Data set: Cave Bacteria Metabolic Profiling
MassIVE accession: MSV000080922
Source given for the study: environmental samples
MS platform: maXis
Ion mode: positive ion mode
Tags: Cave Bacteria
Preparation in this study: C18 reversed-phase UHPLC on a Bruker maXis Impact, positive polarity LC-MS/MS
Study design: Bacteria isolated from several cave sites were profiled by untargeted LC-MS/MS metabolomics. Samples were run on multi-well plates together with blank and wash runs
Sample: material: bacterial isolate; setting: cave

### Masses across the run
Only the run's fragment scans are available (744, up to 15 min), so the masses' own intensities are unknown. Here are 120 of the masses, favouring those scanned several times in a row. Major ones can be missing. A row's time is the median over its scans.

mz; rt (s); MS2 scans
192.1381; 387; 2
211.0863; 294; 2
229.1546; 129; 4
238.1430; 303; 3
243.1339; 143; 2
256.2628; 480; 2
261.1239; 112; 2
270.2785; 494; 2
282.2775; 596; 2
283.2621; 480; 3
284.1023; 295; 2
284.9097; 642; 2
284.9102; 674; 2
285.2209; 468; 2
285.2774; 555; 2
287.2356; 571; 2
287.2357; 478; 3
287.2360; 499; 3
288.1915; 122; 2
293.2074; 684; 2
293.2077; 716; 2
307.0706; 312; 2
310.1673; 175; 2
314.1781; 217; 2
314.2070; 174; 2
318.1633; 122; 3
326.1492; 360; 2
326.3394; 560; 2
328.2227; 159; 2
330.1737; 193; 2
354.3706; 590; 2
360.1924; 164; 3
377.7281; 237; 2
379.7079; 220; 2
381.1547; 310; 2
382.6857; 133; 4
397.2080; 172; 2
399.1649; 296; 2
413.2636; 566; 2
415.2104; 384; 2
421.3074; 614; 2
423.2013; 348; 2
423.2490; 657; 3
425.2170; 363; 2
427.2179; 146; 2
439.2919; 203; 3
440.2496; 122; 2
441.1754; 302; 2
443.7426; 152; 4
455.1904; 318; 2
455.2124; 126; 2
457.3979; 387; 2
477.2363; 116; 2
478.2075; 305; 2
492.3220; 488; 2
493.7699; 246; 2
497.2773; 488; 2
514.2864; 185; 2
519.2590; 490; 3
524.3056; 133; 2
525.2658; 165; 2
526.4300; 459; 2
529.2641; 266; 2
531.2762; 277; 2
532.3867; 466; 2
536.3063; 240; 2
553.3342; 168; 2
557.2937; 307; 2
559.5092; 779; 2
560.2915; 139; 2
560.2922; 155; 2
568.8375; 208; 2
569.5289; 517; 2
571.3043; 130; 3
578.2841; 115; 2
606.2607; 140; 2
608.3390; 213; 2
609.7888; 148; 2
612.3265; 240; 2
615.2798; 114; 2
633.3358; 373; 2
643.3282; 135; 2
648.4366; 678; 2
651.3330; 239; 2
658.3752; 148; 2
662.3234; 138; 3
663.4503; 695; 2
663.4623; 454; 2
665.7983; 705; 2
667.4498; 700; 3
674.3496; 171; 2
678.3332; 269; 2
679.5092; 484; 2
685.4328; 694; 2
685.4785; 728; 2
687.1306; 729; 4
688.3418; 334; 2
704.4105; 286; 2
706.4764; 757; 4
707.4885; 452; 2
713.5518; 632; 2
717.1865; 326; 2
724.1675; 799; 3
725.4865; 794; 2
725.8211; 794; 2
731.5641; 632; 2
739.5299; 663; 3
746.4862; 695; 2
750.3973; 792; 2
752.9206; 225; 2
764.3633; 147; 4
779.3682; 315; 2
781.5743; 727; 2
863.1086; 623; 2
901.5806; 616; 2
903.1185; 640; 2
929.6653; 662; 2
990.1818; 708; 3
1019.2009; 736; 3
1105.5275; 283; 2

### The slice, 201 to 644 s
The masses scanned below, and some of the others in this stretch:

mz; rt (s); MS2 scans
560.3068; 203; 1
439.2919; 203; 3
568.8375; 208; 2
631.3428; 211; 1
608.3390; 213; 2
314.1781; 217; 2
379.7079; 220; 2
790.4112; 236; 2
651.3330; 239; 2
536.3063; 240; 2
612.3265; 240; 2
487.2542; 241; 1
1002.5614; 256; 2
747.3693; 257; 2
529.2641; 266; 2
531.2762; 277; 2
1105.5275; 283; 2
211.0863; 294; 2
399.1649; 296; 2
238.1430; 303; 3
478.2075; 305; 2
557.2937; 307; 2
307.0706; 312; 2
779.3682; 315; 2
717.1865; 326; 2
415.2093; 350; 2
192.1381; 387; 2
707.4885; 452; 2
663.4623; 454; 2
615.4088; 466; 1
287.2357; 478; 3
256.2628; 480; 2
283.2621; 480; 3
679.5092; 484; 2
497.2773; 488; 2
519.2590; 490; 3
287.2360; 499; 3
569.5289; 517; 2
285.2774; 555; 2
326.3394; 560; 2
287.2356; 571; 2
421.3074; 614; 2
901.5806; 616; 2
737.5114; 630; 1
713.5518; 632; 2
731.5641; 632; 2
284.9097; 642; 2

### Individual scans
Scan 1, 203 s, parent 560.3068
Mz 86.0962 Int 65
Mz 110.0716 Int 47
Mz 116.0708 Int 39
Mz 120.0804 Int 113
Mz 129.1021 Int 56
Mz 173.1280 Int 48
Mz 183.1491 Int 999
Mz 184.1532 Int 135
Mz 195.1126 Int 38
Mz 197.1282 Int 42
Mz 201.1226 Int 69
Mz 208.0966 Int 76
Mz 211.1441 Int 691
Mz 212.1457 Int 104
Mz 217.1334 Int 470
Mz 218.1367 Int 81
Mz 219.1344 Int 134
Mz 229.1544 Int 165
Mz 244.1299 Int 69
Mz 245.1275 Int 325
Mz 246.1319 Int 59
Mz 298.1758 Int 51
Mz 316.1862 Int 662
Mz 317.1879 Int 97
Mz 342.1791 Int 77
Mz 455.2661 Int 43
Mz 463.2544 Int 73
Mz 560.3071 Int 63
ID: C28H42N5O7+; most likely C28H41N5O7 as [M+H]+. No structure assigned. Likely class: Polypeptides.
Assigned peaks:
  86.0962 C5H12N+
  110.0716 C5H8N3+
  120.0804 C8H10N+
  129.1021 C6H13N2O+
  173.1280 C8H17N2O2+
  183.1491 C10H19N2O+
  197.1282 C10H17N2O2+
  201.1226 C9H17N2O3+
  208.0966 C11H14NO3+
  211.1441 C11H19N2O2+
  217.1334 C13H17N2O+
  219.1344 C9H19N2O4+
  229.1544 C11H21N2O3+
  244.1299 C10H18N3O4+
  455.2661 C25H35N4O4+
  463.2544 C23H35N4O6+ loss of C5H7NO
  560.3071 C28H42N5O7+ (precursor)
Chance of each structure for C28H41N5O7 [M+H]+:
  CCC(C)C(NC(=O)C1CCCN1C(=O)C(Cc1ccccc1)NC(=O)C1CCCN1)C(=O)NC(CO)C(=O)O (in silico), p=0.13
  none of these, p=0.87

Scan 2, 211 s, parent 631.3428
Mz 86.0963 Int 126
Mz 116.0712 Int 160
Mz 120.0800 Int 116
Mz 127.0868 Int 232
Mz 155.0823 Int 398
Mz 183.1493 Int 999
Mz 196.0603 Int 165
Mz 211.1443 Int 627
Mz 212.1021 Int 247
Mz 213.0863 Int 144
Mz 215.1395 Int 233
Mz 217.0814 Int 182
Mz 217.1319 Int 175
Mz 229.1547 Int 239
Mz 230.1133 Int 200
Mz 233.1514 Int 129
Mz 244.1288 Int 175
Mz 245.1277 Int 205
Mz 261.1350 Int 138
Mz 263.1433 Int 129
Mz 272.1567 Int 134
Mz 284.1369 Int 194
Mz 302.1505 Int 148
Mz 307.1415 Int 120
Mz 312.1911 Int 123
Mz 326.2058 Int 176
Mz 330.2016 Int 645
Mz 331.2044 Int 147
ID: C31H47N6O8+; most likely C31H46N6O8 as [M+H]+. No structure assigned.
Assigned peaks:
  86.0963 C5H12N+
  116.0712 C5H10NO2+
  120.0800 C8H10N+
  127.0868 C6H11N2O+
  155.0823 C7H11N2O2+
  183.1493 C10H19N2O+
  211.1443 C11H19N2O2+
  212.1021 C9H14N3O3+
  215.1395 C10H19N2O3+
  229.1547 C11H21N2O3+
  230.1133 C9H16N3O4+
  244.1288 C10H18N3O4+
  245.1277 C14H17N2O2+
  272.1567 C7H22N5O6+
  302.1505 C16H20N3O3+

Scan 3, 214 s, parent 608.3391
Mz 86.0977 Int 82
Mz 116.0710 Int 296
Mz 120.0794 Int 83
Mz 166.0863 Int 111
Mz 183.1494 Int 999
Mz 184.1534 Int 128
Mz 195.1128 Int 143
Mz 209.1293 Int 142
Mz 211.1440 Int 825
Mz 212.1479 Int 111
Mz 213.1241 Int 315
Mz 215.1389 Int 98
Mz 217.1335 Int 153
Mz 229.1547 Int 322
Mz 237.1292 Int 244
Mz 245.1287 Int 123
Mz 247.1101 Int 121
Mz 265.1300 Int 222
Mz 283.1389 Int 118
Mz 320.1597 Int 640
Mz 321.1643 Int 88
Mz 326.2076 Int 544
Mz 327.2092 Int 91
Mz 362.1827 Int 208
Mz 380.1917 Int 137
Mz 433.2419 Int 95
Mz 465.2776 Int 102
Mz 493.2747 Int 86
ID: C28H46N7O8+; most likely C28H45N7O8 as [M+H]+. No structure assigned.
Assigned peaks:
  86.0977 C5H12N+
  116.0710 C5H10NO2+
  120.0794 C8H10N+
  166.0863 C9H12NO2+
  183.1494 C10H19N2O+
  195.1128 C10H15N2O2+
  209.1293 C11H17N2O2+
  211.1440 C11H19N2O2+
  213.1241 C10H17N2O3+
  215.1389 C10H19N2O3+
  217.1335 C13H17N2O+
  229.1547 C11H21N2O3+
  245.1287 C14H17N2O2+
  465.2776 C22H37N6O5+

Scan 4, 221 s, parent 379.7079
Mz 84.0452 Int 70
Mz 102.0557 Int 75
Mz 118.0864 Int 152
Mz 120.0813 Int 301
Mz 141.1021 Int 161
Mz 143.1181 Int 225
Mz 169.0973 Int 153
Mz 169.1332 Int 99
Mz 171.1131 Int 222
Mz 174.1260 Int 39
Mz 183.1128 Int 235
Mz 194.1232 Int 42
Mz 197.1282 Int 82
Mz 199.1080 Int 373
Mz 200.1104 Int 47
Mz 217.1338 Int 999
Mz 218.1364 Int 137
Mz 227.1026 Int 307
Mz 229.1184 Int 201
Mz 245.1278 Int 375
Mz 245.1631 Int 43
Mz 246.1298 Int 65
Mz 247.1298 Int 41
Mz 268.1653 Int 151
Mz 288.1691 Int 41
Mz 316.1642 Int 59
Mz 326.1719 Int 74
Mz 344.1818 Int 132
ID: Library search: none. No confident formula. Low-mass fragments fit 118.0864 C5H12NO2+, 102.0557 C4H8NO2+, 84.0452 C4H6NO+.

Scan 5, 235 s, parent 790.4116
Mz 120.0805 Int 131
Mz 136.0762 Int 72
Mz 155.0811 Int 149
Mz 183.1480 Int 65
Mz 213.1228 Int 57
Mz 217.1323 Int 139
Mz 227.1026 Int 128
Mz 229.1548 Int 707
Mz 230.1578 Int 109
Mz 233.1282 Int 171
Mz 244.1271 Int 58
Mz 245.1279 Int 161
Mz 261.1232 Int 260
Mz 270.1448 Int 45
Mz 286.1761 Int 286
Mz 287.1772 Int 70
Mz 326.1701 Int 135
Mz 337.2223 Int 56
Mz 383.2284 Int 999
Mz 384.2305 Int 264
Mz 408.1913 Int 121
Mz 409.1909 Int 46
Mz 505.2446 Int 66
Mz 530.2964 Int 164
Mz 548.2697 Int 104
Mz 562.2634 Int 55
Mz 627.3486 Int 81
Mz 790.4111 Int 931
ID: [M+H]+ of C41H55N7O9; probably CCC(C)C(NC(=O)C1CCCN1C(=O)CNC(=O)C1CCCN1C(=O)C(Cc1ccccc1)NC(=O)C1CCCN1C(=O)C(N)Cc1ccc(O)cc1)C(=O)O or a near isomer.
Assigned peaks:
  120.0805 C8H10N+
  136.0762 C8H10NO+
  155.0811 C7H11N2O2+
  213.1228 C10H17N2O3+
  229.1548 C11H21N2O3+
  233.1282 C13H17N2O2+
  245.1279 C14H17N2O2+
  261.1232 C14H17N2O3+
  790.4111 C41H56N7O9+ (precursor)

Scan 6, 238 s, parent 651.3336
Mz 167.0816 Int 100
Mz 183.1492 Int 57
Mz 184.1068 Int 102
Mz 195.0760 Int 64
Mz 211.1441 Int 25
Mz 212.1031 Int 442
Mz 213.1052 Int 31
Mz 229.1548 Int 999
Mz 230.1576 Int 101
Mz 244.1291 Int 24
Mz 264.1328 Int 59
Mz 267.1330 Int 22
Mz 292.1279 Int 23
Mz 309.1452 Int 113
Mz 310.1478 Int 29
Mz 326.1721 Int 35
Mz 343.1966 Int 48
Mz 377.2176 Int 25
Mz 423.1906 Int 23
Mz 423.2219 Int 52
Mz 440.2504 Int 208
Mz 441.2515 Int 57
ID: C30H47N6O10+; most likely C30H46N6O10 as [M+H]+. No structure assigned. This scan alone may not settle the call.
Assigned peaks:
  167.0816 C8H11N2O2+
  183.1492 C10H19N2O+
  195.0760 C9H11N2O3+
  212.1031 C9H14N3O3+
  229.1548 C11H21N2O3+

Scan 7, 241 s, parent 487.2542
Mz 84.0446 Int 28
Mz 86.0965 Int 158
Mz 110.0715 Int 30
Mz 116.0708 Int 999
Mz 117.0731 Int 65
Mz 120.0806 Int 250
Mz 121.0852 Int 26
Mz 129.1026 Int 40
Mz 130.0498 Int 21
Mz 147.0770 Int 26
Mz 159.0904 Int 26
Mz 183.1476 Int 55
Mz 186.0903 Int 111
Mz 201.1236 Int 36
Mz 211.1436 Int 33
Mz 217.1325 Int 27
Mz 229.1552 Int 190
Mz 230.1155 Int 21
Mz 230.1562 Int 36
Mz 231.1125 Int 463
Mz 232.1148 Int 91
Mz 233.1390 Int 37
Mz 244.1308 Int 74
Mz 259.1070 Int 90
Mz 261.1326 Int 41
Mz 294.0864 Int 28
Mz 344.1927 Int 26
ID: Composition C25H35N4O6+; not identified further.
Assigned peaks:
  86.0965 C5H12N+
  116.0708 C5H10NO2+
  120.0806 C8H10N+
  183.1476 C10H19N2O+
  186.0903 C12H12NO+
  229.1552 C11H21N2O3+
  231.1125 C13H15N2O2+

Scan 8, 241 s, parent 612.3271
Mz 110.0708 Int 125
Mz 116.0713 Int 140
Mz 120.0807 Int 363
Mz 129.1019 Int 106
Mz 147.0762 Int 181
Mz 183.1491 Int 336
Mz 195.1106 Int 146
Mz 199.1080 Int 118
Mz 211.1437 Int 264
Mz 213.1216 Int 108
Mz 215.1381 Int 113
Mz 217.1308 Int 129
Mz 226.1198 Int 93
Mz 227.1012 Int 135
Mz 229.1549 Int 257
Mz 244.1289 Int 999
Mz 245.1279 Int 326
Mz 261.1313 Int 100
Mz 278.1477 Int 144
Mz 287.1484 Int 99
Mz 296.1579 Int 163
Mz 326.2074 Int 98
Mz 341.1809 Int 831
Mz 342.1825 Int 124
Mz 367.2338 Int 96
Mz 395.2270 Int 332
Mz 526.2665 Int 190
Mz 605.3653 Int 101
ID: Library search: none. No confident formula. Low-mass fragments fit 116.0713 C5H10NO2+.

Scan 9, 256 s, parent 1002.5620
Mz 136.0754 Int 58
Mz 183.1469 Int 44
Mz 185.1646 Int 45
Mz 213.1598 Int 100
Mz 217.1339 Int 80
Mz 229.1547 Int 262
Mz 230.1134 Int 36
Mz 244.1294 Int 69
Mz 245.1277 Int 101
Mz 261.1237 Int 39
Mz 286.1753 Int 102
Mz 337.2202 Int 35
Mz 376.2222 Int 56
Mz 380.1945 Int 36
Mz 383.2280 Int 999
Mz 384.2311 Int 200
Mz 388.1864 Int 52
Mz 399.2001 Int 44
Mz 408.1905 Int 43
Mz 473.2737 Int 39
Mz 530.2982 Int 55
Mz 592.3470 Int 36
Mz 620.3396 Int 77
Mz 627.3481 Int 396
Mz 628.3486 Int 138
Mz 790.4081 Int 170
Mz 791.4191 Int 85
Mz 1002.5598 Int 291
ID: C52H76N9O11+; most likely C52H75N9O11 as [M+H]+. No structure assigned.
Assigned peaks:
  136.0754 C8H10NO+
  185.1646 C10H21N2O+
  213.1598 C11H21N2O2+
  217.1339 C13H17N2O+
  1002.5598 C52H76N9O11+ (precursor)

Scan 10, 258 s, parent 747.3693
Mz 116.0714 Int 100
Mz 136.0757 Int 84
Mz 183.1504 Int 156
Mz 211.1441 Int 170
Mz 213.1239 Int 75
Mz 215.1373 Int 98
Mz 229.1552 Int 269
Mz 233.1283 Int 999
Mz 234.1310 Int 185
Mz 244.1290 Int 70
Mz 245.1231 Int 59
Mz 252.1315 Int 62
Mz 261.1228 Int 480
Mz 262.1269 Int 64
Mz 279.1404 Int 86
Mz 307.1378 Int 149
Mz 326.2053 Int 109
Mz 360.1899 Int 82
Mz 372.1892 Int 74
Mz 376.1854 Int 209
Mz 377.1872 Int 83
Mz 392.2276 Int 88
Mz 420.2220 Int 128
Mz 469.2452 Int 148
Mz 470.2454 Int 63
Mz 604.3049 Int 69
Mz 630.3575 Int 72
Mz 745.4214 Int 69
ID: C39H51N6O9+; most likely C39H50N6O9 as [M+H]+. No structure assigned. Likely class: Polypeptides. This scan alone may not settle the call.
Assigned peaks:
  116.0714 C5H10NO2+
  136.0757 C8H10NO+
  183.1504 C10H19N2O+
  211.1441 C11H19N2O2+
  213.1239 C10H17N2O3+
  229.1552 C11H21N2O3+
  233.1283 C13H17N2O2+
  244.1290 C10H18N3O4+
  261.1228 C14H17N2O3+

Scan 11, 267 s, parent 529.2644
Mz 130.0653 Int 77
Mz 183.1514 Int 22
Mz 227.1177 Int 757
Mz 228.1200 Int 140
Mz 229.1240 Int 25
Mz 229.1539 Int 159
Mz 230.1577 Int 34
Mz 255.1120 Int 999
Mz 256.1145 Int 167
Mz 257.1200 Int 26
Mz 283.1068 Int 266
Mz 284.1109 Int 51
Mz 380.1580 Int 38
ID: Ion formula probably C27H37N4O7+. This ion alone may not settle the call.
Assigned peaks:
  130.0653 C9H8N+
  227.1177 C14H15N2O+
  229.1539 C11H21N2O3+
  255.1120 C15H15N2O2+

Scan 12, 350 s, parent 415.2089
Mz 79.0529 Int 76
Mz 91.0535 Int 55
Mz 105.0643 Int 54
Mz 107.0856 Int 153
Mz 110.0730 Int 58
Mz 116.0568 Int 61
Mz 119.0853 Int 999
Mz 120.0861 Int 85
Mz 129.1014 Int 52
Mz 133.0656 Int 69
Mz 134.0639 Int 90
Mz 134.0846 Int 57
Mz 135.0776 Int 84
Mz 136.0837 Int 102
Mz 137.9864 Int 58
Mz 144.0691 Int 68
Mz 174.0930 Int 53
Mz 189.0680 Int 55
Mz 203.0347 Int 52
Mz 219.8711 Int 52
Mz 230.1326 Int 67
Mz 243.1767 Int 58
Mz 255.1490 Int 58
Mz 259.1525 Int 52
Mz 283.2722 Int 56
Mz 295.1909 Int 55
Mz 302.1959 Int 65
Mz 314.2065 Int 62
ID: Composition C22H32NaO6+; not identified further.
Assigned peaks:
  107.0856 C8H11+
  119.0853 C9H11+
  133.0656 C9H9O+
  135.0776 C7H12NaO+
  203.0347 C11H7O4+
  243.1767 C17H23O+

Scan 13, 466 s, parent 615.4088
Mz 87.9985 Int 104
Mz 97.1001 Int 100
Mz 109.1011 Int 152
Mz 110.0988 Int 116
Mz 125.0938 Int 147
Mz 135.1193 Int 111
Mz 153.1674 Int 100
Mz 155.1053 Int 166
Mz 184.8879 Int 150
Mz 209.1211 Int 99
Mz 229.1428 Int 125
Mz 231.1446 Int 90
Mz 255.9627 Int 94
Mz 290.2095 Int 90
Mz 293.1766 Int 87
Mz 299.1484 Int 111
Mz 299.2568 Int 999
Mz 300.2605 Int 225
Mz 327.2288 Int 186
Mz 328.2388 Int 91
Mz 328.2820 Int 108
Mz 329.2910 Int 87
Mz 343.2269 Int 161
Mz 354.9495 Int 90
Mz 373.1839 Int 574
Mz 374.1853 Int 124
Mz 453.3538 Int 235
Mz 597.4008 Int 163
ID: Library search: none. No confident formula. Neutral losses: H2O to 597.4008, C6H10O5 to 453.3538. Low-mass fragments fit 97.1001 C7H13+.

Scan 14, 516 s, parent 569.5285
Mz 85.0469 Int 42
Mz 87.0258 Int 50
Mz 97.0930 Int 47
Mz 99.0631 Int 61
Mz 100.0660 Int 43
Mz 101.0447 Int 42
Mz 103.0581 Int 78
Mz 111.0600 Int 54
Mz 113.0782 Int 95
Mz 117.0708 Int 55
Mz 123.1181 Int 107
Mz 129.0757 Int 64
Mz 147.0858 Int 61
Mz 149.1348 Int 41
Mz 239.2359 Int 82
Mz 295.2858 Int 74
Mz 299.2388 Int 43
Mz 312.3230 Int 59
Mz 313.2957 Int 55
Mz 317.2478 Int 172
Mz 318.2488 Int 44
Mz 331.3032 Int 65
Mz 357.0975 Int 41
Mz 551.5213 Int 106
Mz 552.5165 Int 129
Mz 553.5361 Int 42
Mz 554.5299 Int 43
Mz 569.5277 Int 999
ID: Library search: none. Candidate ion formulas, none certain: C34H69N2O4+ 0.56. Top candidate: [M+H]+ of C34H68N2O4. Assuming C34H69N2O4+: fragments: 551.5213 C34H67N2O3+, 312.3230 C20H42NO+, 299.2388 C21H31O+, 239.2359 C16H31O+, 123.1181 C9H15+, 117.0708 C9H9+. Neutral losses: H2O to 551.5213.

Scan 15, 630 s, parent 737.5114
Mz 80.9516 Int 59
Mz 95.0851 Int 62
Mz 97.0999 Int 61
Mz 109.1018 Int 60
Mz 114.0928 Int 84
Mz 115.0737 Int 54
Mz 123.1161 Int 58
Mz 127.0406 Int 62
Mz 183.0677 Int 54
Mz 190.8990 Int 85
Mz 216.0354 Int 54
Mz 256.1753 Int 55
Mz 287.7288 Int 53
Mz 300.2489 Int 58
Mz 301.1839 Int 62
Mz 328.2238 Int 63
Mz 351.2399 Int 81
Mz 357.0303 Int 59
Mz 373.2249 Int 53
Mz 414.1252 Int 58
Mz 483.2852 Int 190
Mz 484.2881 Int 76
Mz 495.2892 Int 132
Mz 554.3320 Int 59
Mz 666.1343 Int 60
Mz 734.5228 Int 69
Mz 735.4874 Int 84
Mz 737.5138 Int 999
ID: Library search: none. No confident formula. Low-mass fragments fit 109.1018 C8H13+, 97.0999 C7H13+.

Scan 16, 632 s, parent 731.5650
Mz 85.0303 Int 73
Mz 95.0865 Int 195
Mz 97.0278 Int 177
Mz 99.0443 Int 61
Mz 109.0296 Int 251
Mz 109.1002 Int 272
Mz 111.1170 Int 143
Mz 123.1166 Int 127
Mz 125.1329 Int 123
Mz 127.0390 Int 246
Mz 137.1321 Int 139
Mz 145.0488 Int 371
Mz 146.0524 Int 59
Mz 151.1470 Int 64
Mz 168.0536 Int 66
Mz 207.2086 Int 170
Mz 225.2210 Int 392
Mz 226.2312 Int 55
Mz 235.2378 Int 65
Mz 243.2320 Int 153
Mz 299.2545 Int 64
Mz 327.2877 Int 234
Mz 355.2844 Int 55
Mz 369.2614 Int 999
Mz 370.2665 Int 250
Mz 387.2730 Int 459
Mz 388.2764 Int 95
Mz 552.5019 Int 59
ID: Ion formula probably C41H79O10+.
Assigned peaks:
  85.0303 C4H5O2+
  95.0865 C7H11+
  97.0278 C5H5O2+
  99.0443 C5H7O2+
  109.0296 C6H5O2+
  109.1002 C8H13+
  111.1170 C8H15+
  123.1166 C9H15+
  125.1329 C9H17+
  127.0390 C6H7O3+
  137.1321 C10H17+
  145.0488 C6H9O4+
  151.1470 C11H19+
  207.2086 C15H27+
  225.2210 C15H29O+
  243.2320 C15H31O2+
  327.2877 C20H39O3+
  355.2844 C21H39O4+

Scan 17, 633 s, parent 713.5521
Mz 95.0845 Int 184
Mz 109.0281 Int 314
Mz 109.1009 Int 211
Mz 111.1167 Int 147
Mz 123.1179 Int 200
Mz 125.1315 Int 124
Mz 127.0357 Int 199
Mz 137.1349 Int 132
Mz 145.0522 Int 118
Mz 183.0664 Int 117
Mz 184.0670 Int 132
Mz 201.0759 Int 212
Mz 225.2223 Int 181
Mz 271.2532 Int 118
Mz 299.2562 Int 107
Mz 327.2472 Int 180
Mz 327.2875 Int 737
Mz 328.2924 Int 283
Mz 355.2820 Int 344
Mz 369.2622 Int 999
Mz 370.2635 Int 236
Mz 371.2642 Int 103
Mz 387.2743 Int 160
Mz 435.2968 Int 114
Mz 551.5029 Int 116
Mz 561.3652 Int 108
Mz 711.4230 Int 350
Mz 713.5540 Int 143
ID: Ion formula probably C41H77O9+. This ion alone may not settle the call.
Assigned peaks:
  95.0845 C7H11+
  109.0281 C6H5O2+
  109.1009 C8H13+
  111.1167 C8H15+
  123.1179 C9H15+
  125.1315 C9H17+
  183.0664 C9H11O4+
  201.0759 C9H13O5+
  225.2223 C15H29O+
  299.2562 C18H35O3+
  327.2875 C20H39O3+
  355.2820 C21H39O4+
  387.2743 C21H39O6+
  435.2968 C22H43O8+
  551.5029 C35H67O4+
  713.5540 C41H77O9+ (precursor)

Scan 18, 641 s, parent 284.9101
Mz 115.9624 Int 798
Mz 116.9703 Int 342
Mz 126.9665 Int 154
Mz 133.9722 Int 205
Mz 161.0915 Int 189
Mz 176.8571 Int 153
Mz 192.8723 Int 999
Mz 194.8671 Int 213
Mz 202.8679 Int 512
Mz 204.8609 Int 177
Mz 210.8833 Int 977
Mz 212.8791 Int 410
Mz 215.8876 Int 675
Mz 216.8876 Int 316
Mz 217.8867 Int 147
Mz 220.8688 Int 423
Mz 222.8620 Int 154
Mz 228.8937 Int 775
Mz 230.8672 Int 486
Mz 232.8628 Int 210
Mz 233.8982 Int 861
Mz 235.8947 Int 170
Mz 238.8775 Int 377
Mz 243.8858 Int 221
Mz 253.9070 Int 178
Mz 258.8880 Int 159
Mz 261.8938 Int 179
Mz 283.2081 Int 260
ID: Likely inorganic or metal-containing ion.

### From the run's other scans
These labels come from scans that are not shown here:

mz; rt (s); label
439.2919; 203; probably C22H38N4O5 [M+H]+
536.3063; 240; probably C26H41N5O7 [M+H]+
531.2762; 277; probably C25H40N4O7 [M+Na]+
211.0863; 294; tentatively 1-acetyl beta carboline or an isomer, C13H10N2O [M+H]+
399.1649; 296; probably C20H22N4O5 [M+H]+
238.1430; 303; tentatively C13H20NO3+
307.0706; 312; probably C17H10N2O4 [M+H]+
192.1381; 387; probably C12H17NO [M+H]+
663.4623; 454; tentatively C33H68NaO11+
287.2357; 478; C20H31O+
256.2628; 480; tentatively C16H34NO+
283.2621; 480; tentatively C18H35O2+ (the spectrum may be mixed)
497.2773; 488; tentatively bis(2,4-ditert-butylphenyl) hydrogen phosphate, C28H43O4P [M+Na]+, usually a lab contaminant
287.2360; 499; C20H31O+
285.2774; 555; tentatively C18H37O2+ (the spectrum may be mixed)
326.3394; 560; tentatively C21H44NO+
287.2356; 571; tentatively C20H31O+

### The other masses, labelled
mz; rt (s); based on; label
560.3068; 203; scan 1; probably C28H41N5O7 [M+H]+
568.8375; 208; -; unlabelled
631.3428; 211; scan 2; probably C31H46N6O8 [M+H]+
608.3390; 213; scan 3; probably C28H45N7O8 [M+H]+
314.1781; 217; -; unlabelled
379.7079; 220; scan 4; unlabelled
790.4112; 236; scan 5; likely CCC(C)C(NC(=O)C1CCCN1C(=O)CNC(=O)C1CCCN1C(=O)C(Cc1ccccc1)NC(=O)C1CCCN1C(=O)C(N)Cc1ccc(O)cc1)C(=O)O or an isomer, C41H55N7O9 [M+H]+
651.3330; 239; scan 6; probably C30H46N6O10 [M+H]+
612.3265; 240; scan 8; unlabelled
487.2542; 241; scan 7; C25H35N4O6+
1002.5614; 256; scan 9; probably C52H75N9O11 [M+H]+
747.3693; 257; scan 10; probably C39H50N6O9 [M+H]+
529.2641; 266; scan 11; tentatively C27H37N4O7+
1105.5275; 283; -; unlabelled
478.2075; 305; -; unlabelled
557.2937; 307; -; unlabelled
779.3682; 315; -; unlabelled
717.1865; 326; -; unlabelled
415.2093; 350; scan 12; C22H32NaO6+
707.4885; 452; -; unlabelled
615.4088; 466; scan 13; unlabelled
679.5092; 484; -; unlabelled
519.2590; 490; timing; probably [M+2Na-H]+ of the molecule that gives 497.2773 (C28H43O4P), usually a lab contaminant
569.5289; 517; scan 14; unlabelled
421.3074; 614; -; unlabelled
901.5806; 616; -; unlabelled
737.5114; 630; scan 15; unlabelled
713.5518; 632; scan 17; tentatively C41H77O9+
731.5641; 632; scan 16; tentatively C41H79O10+
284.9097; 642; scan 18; probably an inorganic or metal-containing ion

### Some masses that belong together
- At 488 s, 2 masses probably come from one molecule, tentatively bis(2,4-ditert-butylphenyl) hydrogen phosphate (C28H43O4P), usually a lab contaminant: 497.2773 [M+Na]+ and 519.2590 [M+2Na-H]+.